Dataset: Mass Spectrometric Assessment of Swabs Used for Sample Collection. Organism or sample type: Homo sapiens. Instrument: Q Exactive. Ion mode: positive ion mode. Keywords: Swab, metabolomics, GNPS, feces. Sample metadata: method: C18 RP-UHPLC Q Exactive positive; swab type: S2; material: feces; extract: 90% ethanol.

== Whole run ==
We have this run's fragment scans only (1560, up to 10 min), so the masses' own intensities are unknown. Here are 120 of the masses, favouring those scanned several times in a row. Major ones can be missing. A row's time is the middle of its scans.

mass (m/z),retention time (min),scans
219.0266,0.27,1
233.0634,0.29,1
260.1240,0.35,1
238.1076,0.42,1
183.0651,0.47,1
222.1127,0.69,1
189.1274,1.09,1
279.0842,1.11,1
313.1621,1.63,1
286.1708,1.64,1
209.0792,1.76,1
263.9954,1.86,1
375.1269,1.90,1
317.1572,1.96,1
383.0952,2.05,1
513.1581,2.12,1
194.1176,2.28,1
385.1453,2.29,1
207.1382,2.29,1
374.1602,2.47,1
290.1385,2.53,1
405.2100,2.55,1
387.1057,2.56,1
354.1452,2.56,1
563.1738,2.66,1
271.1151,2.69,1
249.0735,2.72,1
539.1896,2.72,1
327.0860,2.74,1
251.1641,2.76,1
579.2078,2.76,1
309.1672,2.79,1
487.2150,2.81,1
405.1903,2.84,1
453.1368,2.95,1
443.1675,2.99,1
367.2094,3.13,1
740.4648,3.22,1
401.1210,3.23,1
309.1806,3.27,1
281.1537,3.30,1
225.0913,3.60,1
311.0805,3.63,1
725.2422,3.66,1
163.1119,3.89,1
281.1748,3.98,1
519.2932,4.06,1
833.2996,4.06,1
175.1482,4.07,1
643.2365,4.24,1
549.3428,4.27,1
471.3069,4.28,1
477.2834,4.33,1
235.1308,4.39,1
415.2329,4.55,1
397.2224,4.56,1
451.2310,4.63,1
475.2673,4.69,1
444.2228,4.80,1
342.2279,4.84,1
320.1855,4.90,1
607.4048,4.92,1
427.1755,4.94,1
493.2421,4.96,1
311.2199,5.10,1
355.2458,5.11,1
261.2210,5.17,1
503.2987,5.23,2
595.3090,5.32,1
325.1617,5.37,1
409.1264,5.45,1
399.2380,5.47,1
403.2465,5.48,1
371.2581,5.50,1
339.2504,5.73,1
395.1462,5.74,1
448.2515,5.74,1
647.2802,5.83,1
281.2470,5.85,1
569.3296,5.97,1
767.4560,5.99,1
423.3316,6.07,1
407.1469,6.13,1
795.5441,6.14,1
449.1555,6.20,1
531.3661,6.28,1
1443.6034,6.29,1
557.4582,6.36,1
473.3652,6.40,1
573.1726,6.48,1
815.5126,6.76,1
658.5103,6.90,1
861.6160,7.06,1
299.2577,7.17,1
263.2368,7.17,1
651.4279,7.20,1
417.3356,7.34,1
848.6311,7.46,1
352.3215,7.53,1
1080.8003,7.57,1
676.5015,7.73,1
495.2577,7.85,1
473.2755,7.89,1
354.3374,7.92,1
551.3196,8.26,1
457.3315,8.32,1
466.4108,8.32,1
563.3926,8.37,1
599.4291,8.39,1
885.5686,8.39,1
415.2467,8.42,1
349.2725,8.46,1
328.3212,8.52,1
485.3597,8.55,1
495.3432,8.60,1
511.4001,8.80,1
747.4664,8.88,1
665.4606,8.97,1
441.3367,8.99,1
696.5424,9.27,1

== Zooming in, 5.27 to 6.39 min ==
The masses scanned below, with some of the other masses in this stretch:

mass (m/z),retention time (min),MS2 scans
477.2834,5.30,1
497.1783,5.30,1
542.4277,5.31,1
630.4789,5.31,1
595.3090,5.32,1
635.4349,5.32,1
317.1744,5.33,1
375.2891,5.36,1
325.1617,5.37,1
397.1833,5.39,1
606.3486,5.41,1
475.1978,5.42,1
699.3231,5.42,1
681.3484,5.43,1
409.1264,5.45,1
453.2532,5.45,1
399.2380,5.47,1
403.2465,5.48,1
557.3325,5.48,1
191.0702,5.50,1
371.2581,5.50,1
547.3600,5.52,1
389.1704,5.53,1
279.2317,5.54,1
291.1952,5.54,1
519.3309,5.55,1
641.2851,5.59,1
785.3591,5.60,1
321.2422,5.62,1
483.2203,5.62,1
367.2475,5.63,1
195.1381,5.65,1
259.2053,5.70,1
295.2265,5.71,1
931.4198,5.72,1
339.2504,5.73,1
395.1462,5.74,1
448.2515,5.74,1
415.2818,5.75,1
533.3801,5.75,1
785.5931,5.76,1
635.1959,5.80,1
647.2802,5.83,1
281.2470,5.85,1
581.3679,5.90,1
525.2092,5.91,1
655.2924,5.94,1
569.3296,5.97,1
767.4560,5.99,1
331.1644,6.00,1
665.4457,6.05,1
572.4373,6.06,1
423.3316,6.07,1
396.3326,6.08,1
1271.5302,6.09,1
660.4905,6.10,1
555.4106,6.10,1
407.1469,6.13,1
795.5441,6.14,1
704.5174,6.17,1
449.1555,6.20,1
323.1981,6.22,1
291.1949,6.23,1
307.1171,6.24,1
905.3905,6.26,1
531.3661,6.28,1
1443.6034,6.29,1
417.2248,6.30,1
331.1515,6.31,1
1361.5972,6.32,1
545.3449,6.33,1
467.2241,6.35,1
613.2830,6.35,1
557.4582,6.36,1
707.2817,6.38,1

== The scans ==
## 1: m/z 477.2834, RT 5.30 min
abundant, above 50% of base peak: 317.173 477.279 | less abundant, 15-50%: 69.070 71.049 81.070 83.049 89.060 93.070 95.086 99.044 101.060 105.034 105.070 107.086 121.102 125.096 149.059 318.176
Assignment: By mass alone: 121.102 C9H13+, 107.086 C8H11+, 105.070 C8H9+, 99.044 C5H7O2+, 95.086 C7H11+, 93.070 C7H9+, 89.060 C4H9O2+, 83.049 C5H7O+, 81.070 C6H9+, 71.049 C4H7O+, 69.070 C5H9+. Tentative formulas, best first: C25H42NaO7+ 0.11. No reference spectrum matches.

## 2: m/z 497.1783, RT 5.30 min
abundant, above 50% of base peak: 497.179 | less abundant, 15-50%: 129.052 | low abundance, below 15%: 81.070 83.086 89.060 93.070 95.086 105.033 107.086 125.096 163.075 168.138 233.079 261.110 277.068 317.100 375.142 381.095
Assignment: Likely formula C25H30O9 ([M+Na]+, ion C25H30NaO9+). Confidence 0.75.
Fragment ions: 497.179 C25H30NaO9+ precursor; 381.095 C19H18NaO7+; 375.142 C18H24NaO7+; 277.068 C12H14NaO6+; 261.110 C13H18NaO4+; 233.079 C11H14NaO4+; 163.075 C10H11O2+; 129.052 C4H10NaO3+; 125.096 C8H13O+; 105.033 C7H5O+; 95.086 C7H11+; 93.070 C7H9+; 89.060 C4H9O2+; 81.070 C6H9+

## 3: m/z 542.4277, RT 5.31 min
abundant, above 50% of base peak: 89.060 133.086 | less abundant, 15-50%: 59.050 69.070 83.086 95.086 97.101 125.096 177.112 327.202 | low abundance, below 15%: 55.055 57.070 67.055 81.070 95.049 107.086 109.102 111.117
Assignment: Tentatively CCCCCCCCCCCOCCOCCOCCOCCOCCOCCOCCOCCO or a related isomer (C27H56O9, [M+NH4]+). Confidence 0.50. Likely class: Organooxygen compounds. A better scan would help confirm this.
Ranked candidates for C27H56O9 [M+NH4]+: CCCCCCCCCCCOCCOCCOCCOCCOCCOCCOCCOCCO, p=0.34; not listed, p=0.66
Fragment ions: 327.202 C14H31O8+; 177.112 C8H17O4+; 133.086 C6H13O3+; 125.096 C8H13O+; 111.117 C8H15+; 109.102 C8H13+; 107.086 C8H11+; 97.101 C7H13+; 95.086 C7H11+; 95.049 C6H7O+; 89.060 C4H9O2+; 83.086 C6H11+; 81.070 C6H9+; 69.070 C5H9+; 67.055 C5H7+; 59.050 C3H7O+; 57.070 C4H9+; 55.055 C4H7+

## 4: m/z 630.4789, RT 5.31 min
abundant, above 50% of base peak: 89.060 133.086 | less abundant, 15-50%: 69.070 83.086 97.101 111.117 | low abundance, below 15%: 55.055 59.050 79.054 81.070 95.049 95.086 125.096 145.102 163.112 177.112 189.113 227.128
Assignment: Likely formula C31H64O11 ([M+NH4]+, ion C31H68NO11+). Confidence 0.93.
Ranked candidates for C31H64O11 [M+NH4]+: CCCCCCCCCCCC(O)COCCOCCOCCOCCOCCOCCOCCOCCOCCO (in silico), p=0.07; CCCCCCCCCCCOCCOCCOCCOCCOCCOCCOCCOCCOCCOCCO, p=0.03; not listed, p=0.90
Fragment ions: 227.128 C12H19O4+; 189.113 C9H17O4+; 177.112 C8H17O4+; 163.112 C11H15O+; 145.102 C11H13+; 133.086 C6H13O3+; 125.096 C8H13O+; 111.117 C8H15+; 97.101 C7H13+; 95.086 C7H11+; 95.049 C6H7O+; 89.060 C4H9O2+; 83.086 C6H11+; 81.070 C6H9+; 79.054 C6H7+; 69.070 C5H9+; 59.050 C3H7O+; 55.055 C4H7+

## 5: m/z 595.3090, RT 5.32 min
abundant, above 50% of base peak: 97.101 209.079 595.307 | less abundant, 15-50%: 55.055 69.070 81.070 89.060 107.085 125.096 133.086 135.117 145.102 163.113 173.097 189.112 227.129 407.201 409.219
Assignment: By mass alone: 163.113 C11H15O+, 145.102 C11H13+, 135.117 C10H15+, 125.096 C8H13O+, 107.085 C8H11+, 97.101 C7H13+, 89.060 C4H9O2+, 81.070 C6H9+, 69.070 C5H9+, 55.055 C4H7+. Tentative formulas, best first: C29H48NaO11+ 0.10. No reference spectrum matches.

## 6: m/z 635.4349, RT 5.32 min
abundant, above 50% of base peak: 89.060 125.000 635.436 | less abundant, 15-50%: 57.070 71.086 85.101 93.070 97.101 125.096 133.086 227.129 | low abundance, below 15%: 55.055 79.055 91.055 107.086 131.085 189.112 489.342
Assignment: Elutes with scan 4, and together they fit one molecule, C31H64O11, as [M+NH4]+ there and [M+Na]+ here. Tentatively CCCCCCCCCCCOCCOCCOCCOCCOCCOCCOCCOCCOCCOCCO or a related isomer (C31H64O11, [M+Na]+). This ion alone may not settle the call. Confidence 0.51.
Fragment ions: 635.436 C31H64NaO11+ precursor; 489.342 C24H50NaO8+; 227.129 C12H19O4+; 189.112 C9H17O4+; 133.086 C6H13O3+; 131.085 C10H11+; 125.096 C8H13O+; 107.086 C8H11+; 97.101 C7H13+; 93.070 C7H9+; 91.055 C7H7+; 89.060 C4H9O2+; 85.101 C6H13+; 79.055 C6H7+; 71.086 C5H11+; 57.070 C4H9+; 55.055 C4H7+

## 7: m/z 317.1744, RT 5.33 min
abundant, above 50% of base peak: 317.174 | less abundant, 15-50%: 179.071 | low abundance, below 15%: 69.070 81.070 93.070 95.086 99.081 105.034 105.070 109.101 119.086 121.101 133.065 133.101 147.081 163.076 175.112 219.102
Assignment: Composition C19H25O4+; not identified further. Confidence 0.97.
Fragment ions: 317.174 C19H25O4+ precursor; 219.102 C13H15O3+; 179.071 C10H11O3+; 175.112 C12H15O+; 163.076 C10H11O2+; 147.081 C10H11O+; 133.101 C10H13+; 133.065 C9H9O+; 121.101 C9H13+; 119.086 C9H11+; 109.101 C8H13+; 105.070 C8H9+; 105.034 C7H5O+; 99.081 C6H11O+; 95.086 C7H11+; 93.070 C7H9+; 81.070 C6H9+; 69.070 C5H9+

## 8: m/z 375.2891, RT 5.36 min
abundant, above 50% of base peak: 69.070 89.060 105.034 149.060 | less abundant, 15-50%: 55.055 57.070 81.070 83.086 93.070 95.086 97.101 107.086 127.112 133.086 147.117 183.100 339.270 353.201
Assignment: Likely formula C24H38O3 ([M+H]+, ion C24H39O3+). Confidence 0.89.
Fragment ions: 339.270 C24H35O+; 149.060 C9H9O2+; 147.117 C11H15+; 127.112 C8H15O+; 107.086 C8H11+; 105.034 C7H5O+; 97.101 C7H13+; 95.086 C7H11+; 93.070 C7H9+; 83.086 C6H11+; 81.070 C6H9+; 69.070 C5H9+; 57.070 C4H9+; 55.055 C4H7+

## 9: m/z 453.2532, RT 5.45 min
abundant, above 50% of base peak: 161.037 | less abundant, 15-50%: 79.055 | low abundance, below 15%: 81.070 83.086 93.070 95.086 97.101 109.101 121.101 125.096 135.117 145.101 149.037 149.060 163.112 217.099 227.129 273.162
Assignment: By mass alone: 163.112 C11H15O+, 145.101 C11H13+, 135.117 C10H15+, 125.096 C8H13O+, 97.101 C7H13+, 95.086 C7H11+, 81.070 C6H9+, 79.055 C6H7+. Tentative formulas, best first: C21H43O6P2+ 0.24. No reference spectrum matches.

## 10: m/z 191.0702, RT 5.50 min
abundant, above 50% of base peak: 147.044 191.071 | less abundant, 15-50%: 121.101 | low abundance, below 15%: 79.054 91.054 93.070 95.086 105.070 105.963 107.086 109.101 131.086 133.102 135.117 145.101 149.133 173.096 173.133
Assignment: Composition C11H11O3+; not identified further. Confidence 1.00.
Fragment ions: 191.071 C11H11O3+ precursor; 147.044 C9H7O2+; 107.086 C8H11+; 105.070 C8H9+; 93.070 C7H9+; 91.054 C7H7+; 79.054 C6H7+

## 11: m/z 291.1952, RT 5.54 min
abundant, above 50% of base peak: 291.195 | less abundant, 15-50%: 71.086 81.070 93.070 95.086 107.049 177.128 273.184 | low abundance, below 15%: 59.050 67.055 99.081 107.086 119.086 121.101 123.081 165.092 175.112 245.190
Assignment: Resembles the [M+H-H2O]+ spectrum of FA 18:4;O (m/z 275.2006); the precursor differs by +O. That gives C18H27O3+. The scaffold is a hypothesis.
Fragment ions: 291.195 C18H27O3+ precursor; 273.184 C18H25O2+; 245.190 C17H25O+; 177.128 C12H17O+; 175.112 C12H15O+; 165.092 C10H13O2+; 123.081 C8H11O+; 121.101 C9H13+; 119.086 C9H11+; 107.086 C8H11+; 107.049 C7H7O+; 99.081 C6H11O+; 95.086 C7H11+; 93.070 C7H9+; 81.070 C6H9+; 67.055 C5H7+

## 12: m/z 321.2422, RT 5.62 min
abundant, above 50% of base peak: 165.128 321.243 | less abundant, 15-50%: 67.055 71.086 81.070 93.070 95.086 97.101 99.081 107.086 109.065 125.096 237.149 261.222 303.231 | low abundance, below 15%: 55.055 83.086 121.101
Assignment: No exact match. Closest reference: FA 18:3;O ([M+H]+ 295.2268), shifted by +26.0157 (+C2H2). Formula C20H32O3, [M+H]+. Likely change: C2H2 more (two carbons and a double bond). The link is tentative.
Fragment ions: 321.243 C20H33O3+ precursor; 303.231 C20H31O2+; 165.128 C11H17O+; 125.096 C8H13O+; 121.101 C9H13+; 109.065 C7H9O+; 107.086 C8H11+; 99.081 C6H11O+; 97.101 C7H13+; 95.086 C7H11+; 93.070 C7H9+; 83.086 C6H11+; 81.070 C6H9+; 71.086 C5H11+; 67.055 C5H7+; 55.055 C4H7+

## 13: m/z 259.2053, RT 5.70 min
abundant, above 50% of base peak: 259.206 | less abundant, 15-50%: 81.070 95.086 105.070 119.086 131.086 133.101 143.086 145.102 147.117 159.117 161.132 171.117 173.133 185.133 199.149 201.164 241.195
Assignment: Composition C18H27O+; not identified further. Confidence 1.00. Likely class: Fatty Acyls.
Fragment ions: 259.206 C18H27O+ precursor; 241.195 C18H25+; 201.164 C15H21+; 199.149 C15H19+; 185.133 C14H17+; 173.133 C13H17+; 171.117 C13H15+; 161.132 C12H17+; 159.117 C12H15+; 147.117 C11H15+; 145.102 C11H13+; 143.086 C11H11+; 133.101 C10H13+; 131.086 C10H11+; 119.086 C9H11+; 105.070 C8H9+; 95.086 C7H11+; 81.070 C6H9+

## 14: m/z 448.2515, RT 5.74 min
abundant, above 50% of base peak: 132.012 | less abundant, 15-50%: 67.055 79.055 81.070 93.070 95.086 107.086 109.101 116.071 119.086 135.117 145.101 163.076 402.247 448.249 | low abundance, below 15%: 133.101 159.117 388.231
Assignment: Level 4: C25H37NO4S | [M+H]+.
Fragment ions: 448.249 C25H38NO4S+ precursor; 402.247 C24H36NO2S+; 388.231 C23H34NO2S+; 163.076 C10H11O2+; 159.117 C12H15+; 145.101 C11H13+; 135.117 C10H15+; 133.101 C10H13+; 132.012 C4H6NO2S+; 119.086 C9H11+; 116.071 C5H10NO2+; 109.101 C8H13+; 107.086 C8H11+; 95.086 C7H11+; 93.070 C7H9+; 81.070 C6H9+; 79.055 C6H7+; 67.055 C5H7+

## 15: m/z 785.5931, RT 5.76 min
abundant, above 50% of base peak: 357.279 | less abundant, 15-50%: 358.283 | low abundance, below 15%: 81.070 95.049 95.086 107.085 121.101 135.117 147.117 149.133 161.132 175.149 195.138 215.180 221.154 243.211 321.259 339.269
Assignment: Composition C48H81O8+; not identified further. Confidence 1.00. Likely class: Steroids and steroid derivatives.
Fragment ions: 357.279 C24H37O2+; 339.269 C24H35O+; 321.259 C24H33+; 243.211 C18H27+; 221.154 C14H21O2+; 215.180 C16H23+; 195.138 C12H19O2+; 175.149 C13H19+; 161.132 C12H17+; 149.133 C11H17+; 147.117 C11H15+; 135.117 C10H15+; 121.101 C9H13+; 107.085 C8H11+; 95.086 C7H11+; 95.049 C6H7O+; 81.070 C6H9+

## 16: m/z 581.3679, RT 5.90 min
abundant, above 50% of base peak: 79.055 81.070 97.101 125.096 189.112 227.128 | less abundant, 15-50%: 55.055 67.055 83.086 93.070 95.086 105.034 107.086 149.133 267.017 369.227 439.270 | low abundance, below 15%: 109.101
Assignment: Composition C32H53O9+; not identified further. Confidence 0.99.
Fragment ions: 439.270 C24H39O7+; 369.227 C20H33O6+; 227.128 C12H19O4+; 189.112 C9H17O4+; 149.133 C11H17+; 125.096 C8H13O+; 109.101 C8H13+; 107.086 C8H11+; 105.034 C7H5O+; 97.101 C7H13+; 95.086 C7H11+; 93.070 C7H9+; 83.086 C6H11+; 81.070 C6H9+; 79.055 C6H7+; 67.055 C5H7+; 55.055 C4H7+

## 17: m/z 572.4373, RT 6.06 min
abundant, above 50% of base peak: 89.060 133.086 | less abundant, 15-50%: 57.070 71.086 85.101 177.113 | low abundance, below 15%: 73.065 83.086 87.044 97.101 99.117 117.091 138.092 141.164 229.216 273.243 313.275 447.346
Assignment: Tentatively CCCCCCCCCCOCCOCCOCCOCCOCCOCCOCCOCCOCCO or a related isomer (C28H58O10, [M+NH4]+). Confidence 0.53. Likely class: Organooxygen compounds.
Fragment ions: 313.275 C19H37O3+; 229.216 C14H29O2+; 177.113 C8H17O4+; 141.164 C10H21+; 133.086 C6H13O3+; 117.091 C6H13O2+; 99.117 C7H15+; 89.060 C4H9O2+; 87.044 C4H7O2+; 85.101 C6H13+; 83.086 C6H11+; 73.065 C4H9O+; 71.086 C5H11+; 57.070 C4H9+

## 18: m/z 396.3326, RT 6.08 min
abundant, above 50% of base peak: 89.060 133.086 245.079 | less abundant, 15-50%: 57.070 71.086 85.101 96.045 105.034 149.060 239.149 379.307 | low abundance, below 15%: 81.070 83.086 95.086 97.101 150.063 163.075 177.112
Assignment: Composition C20H46NO6+; not identified further. Confidence 1.00. Likely class: Organooxygen compounds.
Fragment ions: 379.307 C20H43O6+; 239.149 C10H23O6+; 177.112 C8H17O4+; 133.086 C6H13O3+; 105.034 C7H5O+; 97.101 C7H13+; 95.086 C7H11+; 89.060 C4H9O2+; 85.101 C6H13+; 83.086 C6H11+; 81.070 C6H9+; 71.086 C5H11+; 57.070 C4H9+

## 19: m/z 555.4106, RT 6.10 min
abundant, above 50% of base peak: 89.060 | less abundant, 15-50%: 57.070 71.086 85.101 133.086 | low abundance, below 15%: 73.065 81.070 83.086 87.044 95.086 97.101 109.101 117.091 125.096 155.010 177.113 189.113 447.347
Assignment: Comes out with scan 17, and together they fit one molecule, C28H58O10, as [M+NH4]+ there and [M+H]+ here. So this ion is probably C28H59O10+.
Ranked candidates for C28H58O10 [M+H]+: CCCCCCCCCCOCCOCCOCCOCCOCCOCCOCCOCCOCCO, p=0.52; CC(C)CCCCCCCOCCOCCOCCOCCOCCOCCOCCOCCOCCO, p=0.06; not listed, p=0.42
Fragment ions: 189.113 C9H17O4+; 177.113 C8H17O4+; 133.086 C6H13O3+; 125.096 C8H13O+; 117.091 C6H13O2+; 109.101 C8H13+; 97.101 C7H13+; 95.086 C7H11+; 89.060 C4H9O2+; 87.044 C4H7O2+; 85.101 C6H13+; 83.086 C6H11+; 81.070 C6H9+; 73.065 C4H9O+; 71.086 C5H11+; 57.070 C4H9+

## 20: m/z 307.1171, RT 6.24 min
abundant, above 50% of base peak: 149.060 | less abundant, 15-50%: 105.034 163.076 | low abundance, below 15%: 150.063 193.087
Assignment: Best ion formula, uncertain: C16H19O6+. Confidence 0.89.
Fragment ions: 163.076 C10H11O2+; 149.060 C9H9O2+; 105.034 C7H5O+

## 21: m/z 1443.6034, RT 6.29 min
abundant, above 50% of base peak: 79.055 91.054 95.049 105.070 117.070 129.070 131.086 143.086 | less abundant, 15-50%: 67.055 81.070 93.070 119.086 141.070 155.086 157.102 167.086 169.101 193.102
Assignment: By mass alone: 169.101 C13H13+, 157.102 C12H13+, 155.086 C12H11+, 143.086 C11H11+, 141.070 C11H9+, 131.086 C10H11+, 129.070 C10H9+, 119.086 C9H11+, 117.070 C9H9+, 105.070 C8H9+, 95.049 C6H7O+, 93.070 C7H9+, 91.054 C7H7+, 81.070 C6H9+, 79.055 C6H7+, 67.055 C5H7+. No formula scored well. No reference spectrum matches.

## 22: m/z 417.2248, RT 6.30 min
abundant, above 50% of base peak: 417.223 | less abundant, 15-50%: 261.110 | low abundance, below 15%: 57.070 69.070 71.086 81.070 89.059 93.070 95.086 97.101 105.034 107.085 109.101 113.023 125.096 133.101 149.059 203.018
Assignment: By mass alone: 133.101 C10H13+, 113.023 C5H5O3+, 109.101 C8H13+, 107.085 C8H11+, 97.101 C7H13+, 95.086 C7H11+, 93.070 C7H9+, 89.059 C4H9O2+, 81.070 C6H9+, 71.086 C5H11+, 69.070 C5H9+, 57.070 C4H9+. No formula scored well. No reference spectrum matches.

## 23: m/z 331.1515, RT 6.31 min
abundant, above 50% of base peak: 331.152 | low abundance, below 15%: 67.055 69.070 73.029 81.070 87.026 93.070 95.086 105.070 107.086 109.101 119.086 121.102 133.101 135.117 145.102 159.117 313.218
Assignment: Likely formula C17H24O5 ([M+Na]+, ion C17H24NaO5+). Confidence 0.76.
Fragment ions: 331.152 C17H24NaO5+ precursor; 159.117 C12H15+; 145.102 C11H13+; 135.117 C10H15+; 133.101 C10H13+; 121.102 C9H13+; 119.086 C9H11+; 109.101 C8H13+; 107.086 C8H11+; 105.070 C8H9+; 95.086 C7H11+; 93.070 C7H9+; 81.070 C6H9+; 73.029 C3H5O2+; 69.070 C5H9+; 67.055 C5H7+

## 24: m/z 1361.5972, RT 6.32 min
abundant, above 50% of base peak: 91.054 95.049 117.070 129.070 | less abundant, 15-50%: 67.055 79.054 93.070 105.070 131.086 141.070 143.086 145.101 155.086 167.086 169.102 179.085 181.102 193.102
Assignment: By mass alone: 169.102 C13H13+, 155.086 C12H11+, 145.101 C11H13+, 143.086 C11H11+, 141.070 C11H9+, 131.086 C10H11+, 129.070 C10H9+, 117.070 C9H9+, 105.070 C8H9+, 95.049 C6H7O+, 93.070 C7H9+, 91.054 C7H7+, 79.054 C6H7+, 67.055 C5H7+. No formula scored well. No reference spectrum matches.

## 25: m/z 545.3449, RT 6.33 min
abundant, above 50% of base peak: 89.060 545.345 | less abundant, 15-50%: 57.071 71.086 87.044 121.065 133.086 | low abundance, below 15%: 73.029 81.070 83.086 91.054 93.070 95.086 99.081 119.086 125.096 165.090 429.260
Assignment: By mass alone: 125.096 C8H13O+, 121.065 C8H9O+, 119.086 C9H11+, 99.081 C6H11O+, 95.086 C7H11+, 93.070 C7H9+, 91.054 C7H7+, 89.060 C4H9O2+, 87.044 C4H7O2+, 83.086 C6H11+, 81.070 C6H9+, 73.029 C3H5O2+, 71.086 C5H11+, 57.071 C4H9+. Tentative formulas, best first: C30H50NaO7+ 0.23; C32H49O7+ 0.14; C27H49N2O9+ 0.10. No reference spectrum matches.

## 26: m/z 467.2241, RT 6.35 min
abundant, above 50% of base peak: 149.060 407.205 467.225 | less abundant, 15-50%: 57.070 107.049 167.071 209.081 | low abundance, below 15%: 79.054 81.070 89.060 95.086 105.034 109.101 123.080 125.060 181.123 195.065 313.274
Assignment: Precursor loses C2H4O2 to 407.205. By mass alone: 123.080 C8H11O+, 109.101 C8H13+, 107.049 C7H7O+, 95.086 C7H11+, 89.060 C4H9O2+, 81.070 C6H9+, 79.054 C6H7+, 57.070 C4H9+. Tentative formulas, best first: C19H35N2O11+ 0.48. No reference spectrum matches.

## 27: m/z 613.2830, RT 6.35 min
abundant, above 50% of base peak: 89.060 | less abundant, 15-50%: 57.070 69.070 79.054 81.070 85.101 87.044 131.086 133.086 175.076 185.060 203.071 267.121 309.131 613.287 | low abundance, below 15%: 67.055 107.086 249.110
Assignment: Best ion formula, uncertain: C26H49N2O10S2+. The call may need more than this one scan. Confidence 0.58.
Fragment ions: 613.287 C26H49N2O10S2+ precursor; 249.110 C10H21N2OS2+; 203.071 C12H11O3+; 175.076 C11H11O2+; 133.086 C6H13O3+; 131.086 C10H11+; 107.086 C8H11+; 89.060 C4H9O2+; 87.044 C4H7O2+; 85.101 C6H13+; 81.070 C6H9+; 79.054 C6H7+; 69.070 C5H9+; 67.055 C5H7+; 57.070 C4H9+

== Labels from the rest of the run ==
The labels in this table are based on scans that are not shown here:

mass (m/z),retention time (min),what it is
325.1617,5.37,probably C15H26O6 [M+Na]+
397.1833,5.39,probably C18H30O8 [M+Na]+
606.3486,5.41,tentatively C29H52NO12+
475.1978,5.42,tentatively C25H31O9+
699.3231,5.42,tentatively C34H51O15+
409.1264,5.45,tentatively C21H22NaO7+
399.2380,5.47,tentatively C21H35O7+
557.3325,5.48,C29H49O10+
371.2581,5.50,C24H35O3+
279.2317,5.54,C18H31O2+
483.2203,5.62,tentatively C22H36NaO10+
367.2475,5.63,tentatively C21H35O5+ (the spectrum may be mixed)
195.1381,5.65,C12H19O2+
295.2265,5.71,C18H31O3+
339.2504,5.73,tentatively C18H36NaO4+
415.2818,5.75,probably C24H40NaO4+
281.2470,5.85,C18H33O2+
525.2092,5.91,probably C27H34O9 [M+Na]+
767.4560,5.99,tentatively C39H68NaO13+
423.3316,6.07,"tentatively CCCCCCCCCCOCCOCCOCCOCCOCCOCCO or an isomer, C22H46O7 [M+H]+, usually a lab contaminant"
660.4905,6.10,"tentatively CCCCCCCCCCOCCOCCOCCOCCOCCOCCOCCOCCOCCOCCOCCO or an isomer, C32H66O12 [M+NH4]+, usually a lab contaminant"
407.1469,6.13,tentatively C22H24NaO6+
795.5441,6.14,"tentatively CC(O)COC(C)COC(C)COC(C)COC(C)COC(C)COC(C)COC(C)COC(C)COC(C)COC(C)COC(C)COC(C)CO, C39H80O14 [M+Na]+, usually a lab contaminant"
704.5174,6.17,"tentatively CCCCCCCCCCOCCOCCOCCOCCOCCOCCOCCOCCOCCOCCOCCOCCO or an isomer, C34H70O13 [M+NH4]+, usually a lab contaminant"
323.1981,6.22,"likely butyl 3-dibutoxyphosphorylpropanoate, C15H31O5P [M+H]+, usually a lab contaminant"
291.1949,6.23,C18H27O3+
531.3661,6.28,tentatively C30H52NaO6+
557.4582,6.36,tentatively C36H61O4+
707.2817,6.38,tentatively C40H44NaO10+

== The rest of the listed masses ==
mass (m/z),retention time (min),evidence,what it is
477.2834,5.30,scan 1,no label
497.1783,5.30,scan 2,probably C25H30O9 [M+Na]+
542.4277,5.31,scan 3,"tentatively CCCCCCCCCCCOCCOCCOCCOCCOCCOCCOCCOCCO or an isomer, C27H56O9 [M+NH4]+, usually a lab contaminant"
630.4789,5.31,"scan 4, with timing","probably [M+NH4]+ of the molecule that gives 635.4349 (tentatively CCCCCCCCCCCOCCOCCOCCOCCOCCOCCOCCOCCOCCOCCO or an isomer), usually a lab contaminant"
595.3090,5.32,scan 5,no label
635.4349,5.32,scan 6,"tentatively CCCCCCCCCCCOCCOCCOCCOCCOCCOCCOCCOCCOCCOCCO or an isomer, C31H64O11 [M+Na]+, usually a lab contaminant"
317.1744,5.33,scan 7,C19H25O4+
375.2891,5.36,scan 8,probably C24H38O3 [M+H]+
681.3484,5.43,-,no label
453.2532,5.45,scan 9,no label
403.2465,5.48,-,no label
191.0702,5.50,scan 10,C11H11O3+
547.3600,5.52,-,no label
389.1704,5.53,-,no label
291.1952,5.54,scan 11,C18H27O3+
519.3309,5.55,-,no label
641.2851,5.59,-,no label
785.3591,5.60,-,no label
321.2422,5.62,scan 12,probably C20H32O3 [M+H]+
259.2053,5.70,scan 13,C18H27O+
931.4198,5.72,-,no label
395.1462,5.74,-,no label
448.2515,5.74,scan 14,probably C25H37NO4S [M+H]+
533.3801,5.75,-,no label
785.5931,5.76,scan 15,C48H81O8+
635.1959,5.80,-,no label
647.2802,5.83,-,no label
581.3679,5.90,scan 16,C32H53O9+
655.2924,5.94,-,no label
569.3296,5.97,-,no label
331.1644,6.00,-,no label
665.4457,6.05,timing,"probably [M+Na]+ of the molecule that gives 660.4905 (tentatively CCCCCCCCCCOCCOCCOCCOCCOCCOCCOCCOCCOCCOCCOCCO or an isomer), usually a lab contaminant"
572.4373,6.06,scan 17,"tentatively CCCCCCCCCCOCCOCCOCCOCCOCCOCCOCCOCCOCCO or an isomer, C28H58O10 [M+NH4]+, usually a lab contaminant"
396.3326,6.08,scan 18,"C20H46NO6+, in a PEG-type series, so probably a contaminant"
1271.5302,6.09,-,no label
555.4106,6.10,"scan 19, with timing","probably [M+H]+ of the molecule that gives 572.4373 (tentatively CCCCCCCCCCOCCOCCOCCOCCOCCOCCOCCOCCOCCO or an isomer), usually a lab contaminant"
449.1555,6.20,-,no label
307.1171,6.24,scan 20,tentatively C16H19O6+
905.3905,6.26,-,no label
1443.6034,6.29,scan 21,no label
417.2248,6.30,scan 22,no label
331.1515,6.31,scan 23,probably C17H24O5 [M+Na]+
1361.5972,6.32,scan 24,no label
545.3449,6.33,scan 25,no label
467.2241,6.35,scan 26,no label
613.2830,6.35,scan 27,tentatively C26H49N2O10S2+

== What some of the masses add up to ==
- At 5.32 min, 2 masses probably come from one molecule, tentatively CCCCCCCCCCCOCCOCCOCCOCCOCCOCCOCCOCCOCCOCCO or an isomer (C31H64O11), usually a lab contaminant: 635.4349 [M+Na]+ and 630.4789 [M+NH4]+.
- At 6.06 min, 2 masses probably come from one molecule, tentatively CCCCCCCCCCOCCOCCOCCOCCOCCOCCOCCOCCOCCO or an isomer (C28H58O10), usually a lab contaminant: 572.4373 [M+NH4]+ and 555.4106 [M+H]+.
- At 6.10 min, 2 masses probably come from one molecule, tentatively CCCCCCCCCCOCCOCCOCCOCCOCCOCCOCCOCCOCCOCCOCCO or an isomer (C32H66O12), usually a lab contaminant: 660.4905 [M+NH4]+ and 665.4457 [M+Na]+.